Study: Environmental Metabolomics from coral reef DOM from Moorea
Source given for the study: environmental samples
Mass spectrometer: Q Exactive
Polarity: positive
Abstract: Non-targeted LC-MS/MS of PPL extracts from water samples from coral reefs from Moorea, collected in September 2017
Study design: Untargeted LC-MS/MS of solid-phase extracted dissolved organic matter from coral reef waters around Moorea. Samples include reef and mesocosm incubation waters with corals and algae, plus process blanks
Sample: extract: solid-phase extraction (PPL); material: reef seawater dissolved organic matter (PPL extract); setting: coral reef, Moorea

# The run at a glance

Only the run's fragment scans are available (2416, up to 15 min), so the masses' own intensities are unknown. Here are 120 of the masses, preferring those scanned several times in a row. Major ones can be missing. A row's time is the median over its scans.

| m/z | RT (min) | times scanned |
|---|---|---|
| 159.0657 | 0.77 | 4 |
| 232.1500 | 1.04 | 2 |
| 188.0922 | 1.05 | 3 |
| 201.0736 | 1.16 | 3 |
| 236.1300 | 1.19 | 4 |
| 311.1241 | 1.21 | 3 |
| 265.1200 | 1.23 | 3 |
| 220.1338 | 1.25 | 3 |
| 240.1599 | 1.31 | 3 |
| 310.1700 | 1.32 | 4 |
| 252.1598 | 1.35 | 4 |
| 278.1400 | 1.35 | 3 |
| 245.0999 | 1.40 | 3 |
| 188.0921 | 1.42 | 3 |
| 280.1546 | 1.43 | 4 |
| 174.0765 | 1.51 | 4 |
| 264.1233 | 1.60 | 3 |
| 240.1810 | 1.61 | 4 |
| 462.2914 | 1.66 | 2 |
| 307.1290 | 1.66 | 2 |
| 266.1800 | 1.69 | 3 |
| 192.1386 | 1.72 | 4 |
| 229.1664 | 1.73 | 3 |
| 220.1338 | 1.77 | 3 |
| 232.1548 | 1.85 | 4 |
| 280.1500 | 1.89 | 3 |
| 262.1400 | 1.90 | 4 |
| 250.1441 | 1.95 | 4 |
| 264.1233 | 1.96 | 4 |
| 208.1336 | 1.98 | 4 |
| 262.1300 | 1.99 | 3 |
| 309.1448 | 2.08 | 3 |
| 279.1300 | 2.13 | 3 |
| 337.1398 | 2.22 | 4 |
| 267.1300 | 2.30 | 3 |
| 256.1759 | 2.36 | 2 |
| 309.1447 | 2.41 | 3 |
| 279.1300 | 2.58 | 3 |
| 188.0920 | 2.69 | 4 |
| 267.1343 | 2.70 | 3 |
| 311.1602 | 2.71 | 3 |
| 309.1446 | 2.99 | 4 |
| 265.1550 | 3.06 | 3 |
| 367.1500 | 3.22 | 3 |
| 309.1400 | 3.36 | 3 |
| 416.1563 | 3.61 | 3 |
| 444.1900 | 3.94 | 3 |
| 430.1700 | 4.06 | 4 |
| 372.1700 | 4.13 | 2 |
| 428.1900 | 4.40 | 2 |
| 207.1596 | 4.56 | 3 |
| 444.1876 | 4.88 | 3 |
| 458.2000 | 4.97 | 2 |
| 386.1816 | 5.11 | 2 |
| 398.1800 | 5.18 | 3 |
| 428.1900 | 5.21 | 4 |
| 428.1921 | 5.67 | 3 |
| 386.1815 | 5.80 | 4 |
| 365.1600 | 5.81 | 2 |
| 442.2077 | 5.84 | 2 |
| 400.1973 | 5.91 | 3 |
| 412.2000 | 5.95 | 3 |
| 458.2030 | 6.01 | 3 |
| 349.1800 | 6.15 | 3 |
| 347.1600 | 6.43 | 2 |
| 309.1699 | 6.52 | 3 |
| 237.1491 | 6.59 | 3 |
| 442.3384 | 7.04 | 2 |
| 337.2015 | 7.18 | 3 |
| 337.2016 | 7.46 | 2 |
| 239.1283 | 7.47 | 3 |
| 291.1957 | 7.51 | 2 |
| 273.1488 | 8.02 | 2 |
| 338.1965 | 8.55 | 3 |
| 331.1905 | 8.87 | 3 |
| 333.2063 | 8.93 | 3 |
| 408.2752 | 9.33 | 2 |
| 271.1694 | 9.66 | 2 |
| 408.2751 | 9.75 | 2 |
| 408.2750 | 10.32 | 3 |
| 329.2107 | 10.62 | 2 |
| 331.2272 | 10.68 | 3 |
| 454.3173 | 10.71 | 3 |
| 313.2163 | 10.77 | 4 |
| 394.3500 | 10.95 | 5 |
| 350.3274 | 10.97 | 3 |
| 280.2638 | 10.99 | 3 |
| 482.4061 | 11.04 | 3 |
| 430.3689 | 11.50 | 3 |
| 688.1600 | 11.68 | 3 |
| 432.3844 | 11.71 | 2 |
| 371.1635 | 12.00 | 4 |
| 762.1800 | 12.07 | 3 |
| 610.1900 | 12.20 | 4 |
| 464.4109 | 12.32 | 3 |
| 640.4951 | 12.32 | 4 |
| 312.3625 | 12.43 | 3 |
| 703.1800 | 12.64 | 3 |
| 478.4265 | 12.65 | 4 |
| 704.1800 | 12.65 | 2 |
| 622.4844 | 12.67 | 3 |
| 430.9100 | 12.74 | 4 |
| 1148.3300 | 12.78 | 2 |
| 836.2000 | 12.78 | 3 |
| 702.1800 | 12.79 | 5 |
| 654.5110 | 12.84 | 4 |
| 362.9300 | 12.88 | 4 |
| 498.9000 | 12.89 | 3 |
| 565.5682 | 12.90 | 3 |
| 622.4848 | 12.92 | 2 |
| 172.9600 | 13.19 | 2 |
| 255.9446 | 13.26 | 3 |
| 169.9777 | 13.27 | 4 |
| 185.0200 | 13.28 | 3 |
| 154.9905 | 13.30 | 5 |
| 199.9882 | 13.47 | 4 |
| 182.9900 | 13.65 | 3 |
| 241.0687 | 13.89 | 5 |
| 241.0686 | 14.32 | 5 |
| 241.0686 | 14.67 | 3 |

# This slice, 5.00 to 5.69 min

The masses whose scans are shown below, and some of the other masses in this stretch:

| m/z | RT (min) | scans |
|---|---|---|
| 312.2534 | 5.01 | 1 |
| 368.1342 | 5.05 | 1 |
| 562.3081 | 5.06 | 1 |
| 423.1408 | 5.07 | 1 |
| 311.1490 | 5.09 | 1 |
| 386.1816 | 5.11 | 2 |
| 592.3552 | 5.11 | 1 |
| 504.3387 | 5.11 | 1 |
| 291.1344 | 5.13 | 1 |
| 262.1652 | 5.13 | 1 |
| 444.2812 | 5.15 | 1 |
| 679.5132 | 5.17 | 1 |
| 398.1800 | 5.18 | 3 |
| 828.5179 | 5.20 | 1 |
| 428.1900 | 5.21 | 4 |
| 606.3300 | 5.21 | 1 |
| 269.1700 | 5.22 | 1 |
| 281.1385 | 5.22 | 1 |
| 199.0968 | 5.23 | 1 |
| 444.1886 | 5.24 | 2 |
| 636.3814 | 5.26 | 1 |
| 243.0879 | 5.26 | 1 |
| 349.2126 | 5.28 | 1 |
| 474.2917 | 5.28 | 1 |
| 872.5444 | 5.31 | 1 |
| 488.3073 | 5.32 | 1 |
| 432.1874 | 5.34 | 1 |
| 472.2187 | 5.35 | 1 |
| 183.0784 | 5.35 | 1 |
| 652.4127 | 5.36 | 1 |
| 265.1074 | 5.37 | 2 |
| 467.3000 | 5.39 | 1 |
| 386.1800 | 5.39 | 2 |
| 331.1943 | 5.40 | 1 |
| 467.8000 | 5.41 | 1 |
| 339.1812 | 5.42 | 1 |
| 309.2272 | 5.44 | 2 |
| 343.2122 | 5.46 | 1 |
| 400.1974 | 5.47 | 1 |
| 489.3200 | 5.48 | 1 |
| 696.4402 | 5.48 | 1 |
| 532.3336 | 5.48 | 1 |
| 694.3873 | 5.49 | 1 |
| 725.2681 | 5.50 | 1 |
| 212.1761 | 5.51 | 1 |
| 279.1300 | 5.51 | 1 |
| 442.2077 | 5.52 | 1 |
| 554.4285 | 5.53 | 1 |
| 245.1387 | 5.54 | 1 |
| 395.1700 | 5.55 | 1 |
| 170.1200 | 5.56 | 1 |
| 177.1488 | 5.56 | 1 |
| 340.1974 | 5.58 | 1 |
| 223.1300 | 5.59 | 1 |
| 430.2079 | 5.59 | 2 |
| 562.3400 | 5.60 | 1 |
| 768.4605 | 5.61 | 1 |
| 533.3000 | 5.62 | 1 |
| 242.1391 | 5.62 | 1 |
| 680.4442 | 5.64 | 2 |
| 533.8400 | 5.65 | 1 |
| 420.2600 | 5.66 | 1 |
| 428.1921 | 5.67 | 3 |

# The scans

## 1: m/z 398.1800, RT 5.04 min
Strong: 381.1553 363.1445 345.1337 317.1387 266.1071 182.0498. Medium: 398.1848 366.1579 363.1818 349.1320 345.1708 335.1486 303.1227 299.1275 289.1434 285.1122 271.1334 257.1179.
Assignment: C19H28NO8+; most likely C19H24O8 as [M+NH4]+. No structure assigned.
Assigned peaks: 257.1179: C16H17O3+; 271.1334: C17H19O3+; 285.1122: C17H17O4+; 289.1434: C17H21O4+; 299.1275: C18H19O4+; 303.1227: C17H19O5+; 317.1387: C18H21O5+; 335.1486: C18H23O6+; 345.1337: C19H21O6+; 363.1445: C19H23O7+; 381.1553: C19H25O8+; 398.1848: C19H28NO8+ precursor

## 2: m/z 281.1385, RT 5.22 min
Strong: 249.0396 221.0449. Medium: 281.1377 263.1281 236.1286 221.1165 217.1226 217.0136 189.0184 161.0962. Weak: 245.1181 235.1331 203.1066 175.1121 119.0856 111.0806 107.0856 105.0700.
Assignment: Composition C15H21O5+; not identified further. Some main peaks are unassigned, so the spectrum may be mixed.

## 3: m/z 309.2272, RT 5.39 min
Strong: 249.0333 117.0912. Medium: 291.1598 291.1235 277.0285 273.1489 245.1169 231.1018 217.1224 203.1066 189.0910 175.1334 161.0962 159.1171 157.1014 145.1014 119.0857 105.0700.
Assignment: Composition C15H33O6+; not identified further.

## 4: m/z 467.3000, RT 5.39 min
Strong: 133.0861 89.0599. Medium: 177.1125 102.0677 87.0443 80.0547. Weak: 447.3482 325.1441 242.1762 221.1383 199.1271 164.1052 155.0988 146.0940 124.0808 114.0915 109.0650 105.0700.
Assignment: Best ion formula, uncertain: C26H43O7+. A better scan would help confirm this.
Assigned peaks: 87.0443: C4H7O2+; 105.0700: C8H9+; 109.0650: C7H9O+

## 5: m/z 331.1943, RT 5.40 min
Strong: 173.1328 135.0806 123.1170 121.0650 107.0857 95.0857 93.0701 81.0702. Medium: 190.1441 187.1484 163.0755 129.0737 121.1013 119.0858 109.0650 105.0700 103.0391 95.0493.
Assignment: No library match. Formula candidates: C17H31O4S+ 0.67. If right, neutral C17H30O4S, [M+H]+. Assuming C17H31O4S+: fragments: 187.1484 C14H19+, 173.1328 C13H17+, 163.0755 C10H11O2+, 135.0806 C9H11O+, 129.0737 C7H13S+, 123.1170 C9H15+, 121.1013 C9H13+, 121.0650 C8H9O+, 119.0858 C9H11+, 109.0650 C7H9O+, 107.0857 C8H11+, 105.0700 C8H9+, 103.0391 C4H7O3+, 95.0857 C7H11+, 95.0493 C6H7O+, 93.0701 C7H9+, 81.0702 C6H9+.

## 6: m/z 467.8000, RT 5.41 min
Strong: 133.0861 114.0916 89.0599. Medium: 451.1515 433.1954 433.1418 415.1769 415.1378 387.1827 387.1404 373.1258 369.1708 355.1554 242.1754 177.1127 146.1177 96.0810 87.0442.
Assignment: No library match. Formula: undetermined. Fragments with one fitting formula: 146.1177 C7H16NO2+, 133.0861 C6H13O3+, 114.0916 C6H12NO+, 96.0810 C6H10N+, 89.0599 C4H9O2+, 87.0442 C4H7O2+. Commonly read as 133.0861 (polyethylene glycol unit), 89.0599 (polyethylene glycol unit), though other structures fit.

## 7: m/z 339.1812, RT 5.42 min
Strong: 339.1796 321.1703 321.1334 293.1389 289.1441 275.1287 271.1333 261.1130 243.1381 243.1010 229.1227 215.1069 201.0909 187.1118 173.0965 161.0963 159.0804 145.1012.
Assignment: Likely calcium adduct ion: CaC12H31N2O6+.

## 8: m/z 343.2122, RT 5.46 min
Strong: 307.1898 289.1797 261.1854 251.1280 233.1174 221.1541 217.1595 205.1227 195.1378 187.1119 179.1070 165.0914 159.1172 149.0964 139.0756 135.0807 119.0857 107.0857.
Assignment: C18H31O6+; most likely C18H30O6 as [M+H]+. No structure assigned.
Assigned peaks: 107.0857: C8H11+; 119.0857: C9H11+; 135.0807: C9H11O+; 139.0756: C8H11O2+; 149.0964: C10H13O+; 159.1172: C12H15+; 165.0914: C10H13O2+; 179.1070: C11H15O2+; 187.1119: C13H15O+; 195.1378: C12H19O2+; 217.1595: C15H21O+; 221.1541: C14H21O2+; 261.1854: C17H25O2+; 289.1797: C18H25O3+; 307.1898: C18H27O4+

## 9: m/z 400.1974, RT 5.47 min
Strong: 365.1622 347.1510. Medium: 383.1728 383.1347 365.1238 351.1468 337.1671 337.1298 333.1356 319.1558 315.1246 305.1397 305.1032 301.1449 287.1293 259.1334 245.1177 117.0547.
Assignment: C19H30NO8+; most likely C19H26O8 as [M+NH4]+. No structure assigned.
Assigned peaks: 117.0547: C5H9O3+; 259.1334: C16H19O3+; 287.1293: C17H19O4+; 301.1449: C18H21O4+; 305.1032: C16H17O6+; 305.1397: C17H21O5+; 315.1246: C18H19O5+; 319.1558: C18H23O5+; 337.1298: C17H21O7+; 347.1510: C19H23O6+

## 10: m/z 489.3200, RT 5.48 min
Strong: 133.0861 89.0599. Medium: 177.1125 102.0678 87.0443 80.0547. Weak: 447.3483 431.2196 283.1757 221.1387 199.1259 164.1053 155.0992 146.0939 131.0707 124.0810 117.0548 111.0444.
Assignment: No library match. Formula: undetermined. Fragments with one fitting formula: 133.0861 C6H13O3+, 117.0548 C5H9O3+, 89.0599 C4H9O2+, 87.0443 C4H7O2+. Commonly read as 133.0861 (polyethylene glycol unit), 89.0599 (polyethylene glycol unit), though other structures fit.

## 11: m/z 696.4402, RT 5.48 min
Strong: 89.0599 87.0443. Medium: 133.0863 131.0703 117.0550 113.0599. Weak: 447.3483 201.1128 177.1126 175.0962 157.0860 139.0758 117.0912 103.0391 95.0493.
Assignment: Tentatively HO-PEG15-OH, OCCOCCOCCOCCOCCOCCOCCOCCOCCOCCOCCOCCOCCOCCOCCO (C30H62O16, [M+NH4]+).
Assigned peaks: 87.0443: C4H7O2+; 89.0599: C4H9O2+; 95.0493: C6H7O+; 103.0391: C4H7O3+; 113.0599: C6H9O2+; 117.0550: C5H9O3+; 117.0912: C6H13O2+; 131.0703: C6H11O3+; 133.0863: C6H13O3+; 157.0860: C8H13O3+; 177.1126: C8H17O4+
Chance of each structure for C30H62O16 [M+NH4]+: 0.54 HO-PEG15-OH, OCCOCCOCCOCCOCCOCCOCCOCCOCCOCCOCCOCCOCCOCCOCCO; 0.03 COC(COCCOCCOCCOCCOCCOCCOCCOCCOCCOCCOCCOCCOCCO)OC (in silico); 0.43 other

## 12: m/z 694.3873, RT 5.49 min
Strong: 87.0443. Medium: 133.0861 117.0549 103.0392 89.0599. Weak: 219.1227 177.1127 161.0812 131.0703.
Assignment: Tentatively COC(=O)COCCOCCOCCOCCOCCOCCOCCOCCOCCOCCOCCOCCOCC(=O)O (C29H56O17, [M+NH4]+). Likely class: Carboxylic acids and derivatives.
Assigned peaks: 87.0443: C4H7O2+; 89.0599: C4H9O2+; 103.0392: C4H7O3+; 117.0549: C5H9O3+; 131.0703: C6H11O3+; 133.0861: C6H13O3+; 161.0812: C7H13O4+; 177.1127: C8H17O4+
Chance of each structure for C29H56O17 [M+NH4]+: 0.60 COC(=O)COCCOCCOCCOCCOCCOCCOCCOCCOCCOCCOCCOCCOCC(=O)O; 0.40 other

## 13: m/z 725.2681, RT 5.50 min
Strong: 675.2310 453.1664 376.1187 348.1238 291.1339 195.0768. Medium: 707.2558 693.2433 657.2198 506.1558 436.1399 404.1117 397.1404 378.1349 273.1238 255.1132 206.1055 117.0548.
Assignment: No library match. Formula candidates: C35H41N4O13+ 0.16. Neutral losses: H2O to 707.2558, CH4O to 693.2433. Fragments with one fitting formula: 117.0548 C5H9O3+.

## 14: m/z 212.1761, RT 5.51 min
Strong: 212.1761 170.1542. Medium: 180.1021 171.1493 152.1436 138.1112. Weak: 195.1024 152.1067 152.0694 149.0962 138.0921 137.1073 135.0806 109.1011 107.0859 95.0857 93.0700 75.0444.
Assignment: Best ion formula, uncertain: C11H22N3O+. A better scan would help confirm this.
Assigned peaks: 93.0700: C7H9+; 107.0859: C8H11+; 137.1073: C8H13N2+; 138.0921: C8H12NO+; 152.1067: C9H14NO+; 152.1436: C10H18N+; 170.1542: C10H20NO+; 171.1493: C9H19N2O+; 212.1761: C11H22N3O+ precursor

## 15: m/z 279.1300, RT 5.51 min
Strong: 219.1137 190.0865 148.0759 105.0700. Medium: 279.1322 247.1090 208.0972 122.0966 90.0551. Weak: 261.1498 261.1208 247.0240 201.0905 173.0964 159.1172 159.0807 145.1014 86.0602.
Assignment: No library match. Formula: undetermined. Fragments with one fitting formula: 122.0966 C8H12N+, 105.0700 C8H9+, 90.0551 C3H8NO2+, 86.0602 C4H8NO+.

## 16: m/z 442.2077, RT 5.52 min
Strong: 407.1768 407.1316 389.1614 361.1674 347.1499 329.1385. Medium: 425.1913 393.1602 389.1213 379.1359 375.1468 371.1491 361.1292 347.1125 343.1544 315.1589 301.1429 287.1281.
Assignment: Composition C21H32NO9+; not identified further.
Assigned peaks: 301.1429: C18H21O4+; 315.1589: C19H23O4+; 329.1385: C19H21O5+; 343.1544: C20H23O5+; 347.1125: C18H19O7+; 347.1499: C19H23O6+; 361.1292: C19H21O7+; 371.1491: C21H23O6+; 389.1614: C21H25O7+

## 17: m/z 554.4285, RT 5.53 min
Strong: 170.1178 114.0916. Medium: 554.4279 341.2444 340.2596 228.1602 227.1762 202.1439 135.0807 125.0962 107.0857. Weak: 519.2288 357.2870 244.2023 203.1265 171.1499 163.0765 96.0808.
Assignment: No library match. Formula candidates: C29H56N5O5+ 0.20. Fragments with one fitting formula: 171.1499 C9H19N2O+, 170.1178 C9H16NO2+, 135.0807 C9H11O+, 125.0962 C8H13O+, 114.0916 C6H12NO+, 107.0857 C8H11+, 96.0808 C6H10N+.

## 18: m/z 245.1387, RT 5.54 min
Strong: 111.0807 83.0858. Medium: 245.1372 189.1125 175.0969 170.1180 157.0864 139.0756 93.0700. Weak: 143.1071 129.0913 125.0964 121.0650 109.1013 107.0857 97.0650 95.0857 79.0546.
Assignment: C12H21O5+; most likely C12H20O5 as [M+H]+. No structure assigned.
Assigned peaks: 79.0546: C6H7+; 83.0858: C6H11+; 93.0700: C7H9+; 95.0857: C7H11+; 111.0807: C7H11O+; 121.0650: C8H9O+; 125.0964: C8H13O+; 129.0913: C7H13O2+; 139.0756: C8H11O2+; 143.1071: C8H15O2+; 157.0864: C8H13O3+; 175.0969: C8H15O4+; 189.1125: C9H17O4+; 245.1372: C12H21O5+ precursor

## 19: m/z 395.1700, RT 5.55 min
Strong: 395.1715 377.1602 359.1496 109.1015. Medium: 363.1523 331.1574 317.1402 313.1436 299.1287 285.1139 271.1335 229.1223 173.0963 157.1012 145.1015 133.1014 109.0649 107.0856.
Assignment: C20H27O8+; most likely C20H26O8 as [M+H]+. No structure assigned.
Assigned peaks: 107.0856: C8H11+; 109.0649: C7H9O+; 109.1015: C8H13+; 133.1014: C10H13+; 145.1015: C11H13+; 157.1012: C12H13+; 173.0963: C12H13O+; 229.1223: C15H17O2+; 271.1335: C17H19O3+; 285.1139: C17H17O4+; 299.1287: C18H19O4+; 313.1436: C19H21O4+; 317.1402: C18H21O5+; 359.1496: C20H23O6+; 377.1602: C20H25O7+; 395.1715: C20H27O8+ precursor

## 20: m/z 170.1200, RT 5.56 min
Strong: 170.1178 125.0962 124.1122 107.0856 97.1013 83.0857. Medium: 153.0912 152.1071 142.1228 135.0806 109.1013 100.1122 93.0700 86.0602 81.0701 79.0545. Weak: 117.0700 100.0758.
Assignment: C9H16NO2+; most likely C9H15NO2 as [M+H]+. No structure assigned.
Assigned peaks: 79.0545: C6H7+; 81.0701: C6H9+; 83.0857: C6H11+; 86.0602: C4H8NO+; 93.0700: C7H9+; 97.1013: C7H13+; 100.0758: C5H10NO+; 100.1122: C6H14N+; 107.0856: C8H11+; 109.1013: C8H13+; 117.0700: C9H9+; 124.1122: C8H14N+; 125.0962: C8H13O+; 135.0806: C9H11O+; 142.1228: C8H16NO+; 152.1071: C9H14NO+; 153.0912: C9H13O2+; 170.1178: C9H16NO2+ precursor

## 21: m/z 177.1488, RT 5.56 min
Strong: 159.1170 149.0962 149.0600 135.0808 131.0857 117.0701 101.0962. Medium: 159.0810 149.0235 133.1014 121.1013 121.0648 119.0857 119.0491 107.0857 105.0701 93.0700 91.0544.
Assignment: C9H21O3+; most likely C9H20O3 as [M+H]+. No structure assigned. Some main peaks are unassigned, so the spectrum may be mixed.

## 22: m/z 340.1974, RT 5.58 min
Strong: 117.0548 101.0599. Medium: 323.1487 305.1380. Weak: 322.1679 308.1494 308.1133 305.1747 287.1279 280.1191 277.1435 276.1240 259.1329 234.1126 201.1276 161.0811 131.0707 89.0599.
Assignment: C14H30NO8+; most likely C14H26O8 as [M+NH4]+. No structure assigned.
Assigned peaks: 89.0599: C4H9O2+; 101.0599: C5H9O2+; 117.0548: C5H9O3+; 131.0707: C6H11O3+; 161.0811: C7H13O4+

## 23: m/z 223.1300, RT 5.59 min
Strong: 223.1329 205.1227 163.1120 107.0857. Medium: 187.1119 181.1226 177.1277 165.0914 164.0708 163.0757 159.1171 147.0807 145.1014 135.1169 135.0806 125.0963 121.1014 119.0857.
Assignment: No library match. Formula: undetermined. Fragments with one fitting formula: 125.0963 C8H13O+.

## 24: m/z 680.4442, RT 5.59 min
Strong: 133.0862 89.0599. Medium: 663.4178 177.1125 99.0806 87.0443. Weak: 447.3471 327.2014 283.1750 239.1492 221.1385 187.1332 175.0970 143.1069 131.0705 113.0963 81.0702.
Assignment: Tentatively OCCOCCOCCOCCOCCOCCOCCCCOCCOCCOCCOCCOCCOCCOCCO or a related isomer (C30H62O15, [M+NH4]+). Likely class: Organooxygen compounds.
Assigned peaks: 81.0702: C6H9+; 87.0443: C4H7O2+; 89.0599: C4H9O2+; 99.0806: C6H11O+; 131.0705: C6H11O3+; 133.0862: C6H13O3+; 143.1069: C8H15O2+; 177.1125: C8H17O4+; 283.1750: C12H27O7+; 663.4178: C30H63O15+

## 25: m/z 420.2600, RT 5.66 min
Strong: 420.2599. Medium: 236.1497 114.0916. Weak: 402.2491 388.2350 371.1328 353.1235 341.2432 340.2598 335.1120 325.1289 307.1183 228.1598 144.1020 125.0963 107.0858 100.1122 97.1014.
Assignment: Best ion formula, uncertain: C20H38NO8+. The call may need more than this one scan.
Assigned peaks: 97.1014: C7H13+; 107.0858: C8H11+; 125.0963: C8H13O+; 228.1598: C12H22NO3+; 236.1497: C10H22NO5+; 388.2350: C19H34NO7+; 402.2491: C20H36NO7+; 420.2599: C20H38NO8+ precursor

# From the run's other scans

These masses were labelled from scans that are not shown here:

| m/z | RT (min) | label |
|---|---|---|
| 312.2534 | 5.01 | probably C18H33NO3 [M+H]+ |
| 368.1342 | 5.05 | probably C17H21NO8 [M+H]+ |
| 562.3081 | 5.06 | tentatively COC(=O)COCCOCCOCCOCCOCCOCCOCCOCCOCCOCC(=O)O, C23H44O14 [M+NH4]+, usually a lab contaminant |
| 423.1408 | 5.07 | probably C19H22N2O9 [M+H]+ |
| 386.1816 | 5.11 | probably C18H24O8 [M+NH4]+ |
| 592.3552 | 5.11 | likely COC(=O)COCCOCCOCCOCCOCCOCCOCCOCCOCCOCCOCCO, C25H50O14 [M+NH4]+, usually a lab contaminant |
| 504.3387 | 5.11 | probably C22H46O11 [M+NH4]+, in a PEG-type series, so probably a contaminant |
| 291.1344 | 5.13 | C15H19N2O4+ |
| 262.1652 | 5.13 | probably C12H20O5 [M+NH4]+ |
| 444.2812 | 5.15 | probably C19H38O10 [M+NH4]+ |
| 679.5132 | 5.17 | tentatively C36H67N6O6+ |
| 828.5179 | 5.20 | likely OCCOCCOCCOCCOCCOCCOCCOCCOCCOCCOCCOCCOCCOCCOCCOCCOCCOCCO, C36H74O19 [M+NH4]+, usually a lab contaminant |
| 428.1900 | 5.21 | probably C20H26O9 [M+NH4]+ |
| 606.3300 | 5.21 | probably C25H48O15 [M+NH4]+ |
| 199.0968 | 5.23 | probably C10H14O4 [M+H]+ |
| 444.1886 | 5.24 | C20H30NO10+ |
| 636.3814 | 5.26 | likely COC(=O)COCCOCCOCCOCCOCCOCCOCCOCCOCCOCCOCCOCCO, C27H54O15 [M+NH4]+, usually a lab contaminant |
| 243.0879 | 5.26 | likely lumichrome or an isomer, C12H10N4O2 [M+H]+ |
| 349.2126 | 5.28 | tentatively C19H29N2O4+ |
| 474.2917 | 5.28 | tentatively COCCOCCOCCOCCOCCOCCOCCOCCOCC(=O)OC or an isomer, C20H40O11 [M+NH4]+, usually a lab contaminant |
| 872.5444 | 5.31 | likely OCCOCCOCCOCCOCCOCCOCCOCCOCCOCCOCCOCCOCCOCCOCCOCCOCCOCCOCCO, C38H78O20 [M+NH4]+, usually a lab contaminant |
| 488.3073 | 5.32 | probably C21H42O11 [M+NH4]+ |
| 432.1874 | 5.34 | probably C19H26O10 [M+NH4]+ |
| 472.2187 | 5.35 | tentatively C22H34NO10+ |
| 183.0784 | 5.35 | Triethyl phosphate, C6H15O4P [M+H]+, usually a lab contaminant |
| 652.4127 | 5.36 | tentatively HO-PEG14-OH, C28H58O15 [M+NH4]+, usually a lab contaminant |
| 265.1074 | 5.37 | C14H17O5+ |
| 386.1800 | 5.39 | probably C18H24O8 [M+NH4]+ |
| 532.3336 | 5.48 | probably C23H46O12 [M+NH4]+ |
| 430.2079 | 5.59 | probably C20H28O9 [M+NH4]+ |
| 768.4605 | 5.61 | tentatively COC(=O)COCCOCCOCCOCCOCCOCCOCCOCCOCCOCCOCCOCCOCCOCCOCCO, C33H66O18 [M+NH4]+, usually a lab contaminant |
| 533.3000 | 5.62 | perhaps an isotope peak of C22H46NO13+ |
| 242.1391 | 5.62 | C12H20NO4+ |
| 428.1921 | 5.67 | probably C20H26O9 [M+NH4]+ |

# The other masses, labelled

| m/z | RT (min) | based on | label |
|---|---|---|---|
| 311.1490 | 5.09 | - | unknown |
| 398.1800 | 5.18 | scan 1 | probably C19H24O8 [M+NH4]+ |
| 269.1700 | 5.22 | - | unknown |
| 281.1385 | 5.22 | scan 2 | probably C15H21O5+ (the spectrum may be mixed) |
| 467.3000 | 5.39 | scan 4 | tentatively C26H43O7+ |
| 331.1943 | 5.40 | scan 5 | unknown |
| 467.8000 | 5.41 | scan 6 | unknown |
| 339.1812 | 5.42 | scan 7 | probably a calcium adduct ion |
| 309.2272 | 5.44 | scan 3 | probably C15H33O6+ |
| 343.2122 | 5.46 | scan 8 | probably C18H30O6 [M+H]+ |
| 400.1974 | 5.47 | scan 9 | probably C19H26O8 [M+NH4]+ |
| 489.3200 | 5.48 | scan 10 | unknown |
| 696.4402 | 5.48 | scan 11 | tentatively HO-PEG15-OH, C30H62O16 [M+NH4]+, usually a lab contaminant |
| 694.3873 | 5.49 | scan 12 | tentatively COC(=O)COCCOCCOCCOCCOCCOCCOCCOCCOCCOCCOCCOCCOCC(=O)O, C29H56O17 [M+NH4]+, usually a lab contaminant |
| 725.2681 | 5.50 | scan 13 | unknown |
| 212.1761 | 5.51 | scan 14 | tentatively C11H22N3O+ |
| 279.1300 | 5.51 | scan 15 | unknown |
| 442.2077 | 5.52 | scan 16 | C21H32NO9+ |
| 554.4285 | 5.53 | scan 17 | unknown |
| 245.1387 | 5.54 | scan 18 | probably C12H20O5 [M+H]+ |
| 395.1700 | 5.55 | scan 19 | probably C20H26O8 [M+H]+ |
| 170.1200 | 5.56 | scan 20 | probably C9H15NO2 [M+H]+ |
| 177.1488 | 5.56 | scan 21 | probably C9H20O3 [M+H]+ (the spectrum may be mixed) |
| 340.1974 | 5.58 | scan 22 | probably C14H26O8 [M+NH4]+ |
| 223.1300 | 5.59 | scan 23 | unknown |
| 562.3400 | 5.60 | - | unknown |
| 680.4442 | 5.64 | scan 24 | tentatively OCCOCCOCCOCCOCCOCCOCCCCOCCOCCOCCOCCOCCOCCOCCO or an isomer, C30H62O15 [M+NH4]+, usually a lab contaminant |
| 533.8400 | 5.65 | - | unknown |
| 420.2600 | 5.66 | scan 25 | tentatively C20H38NO8+ |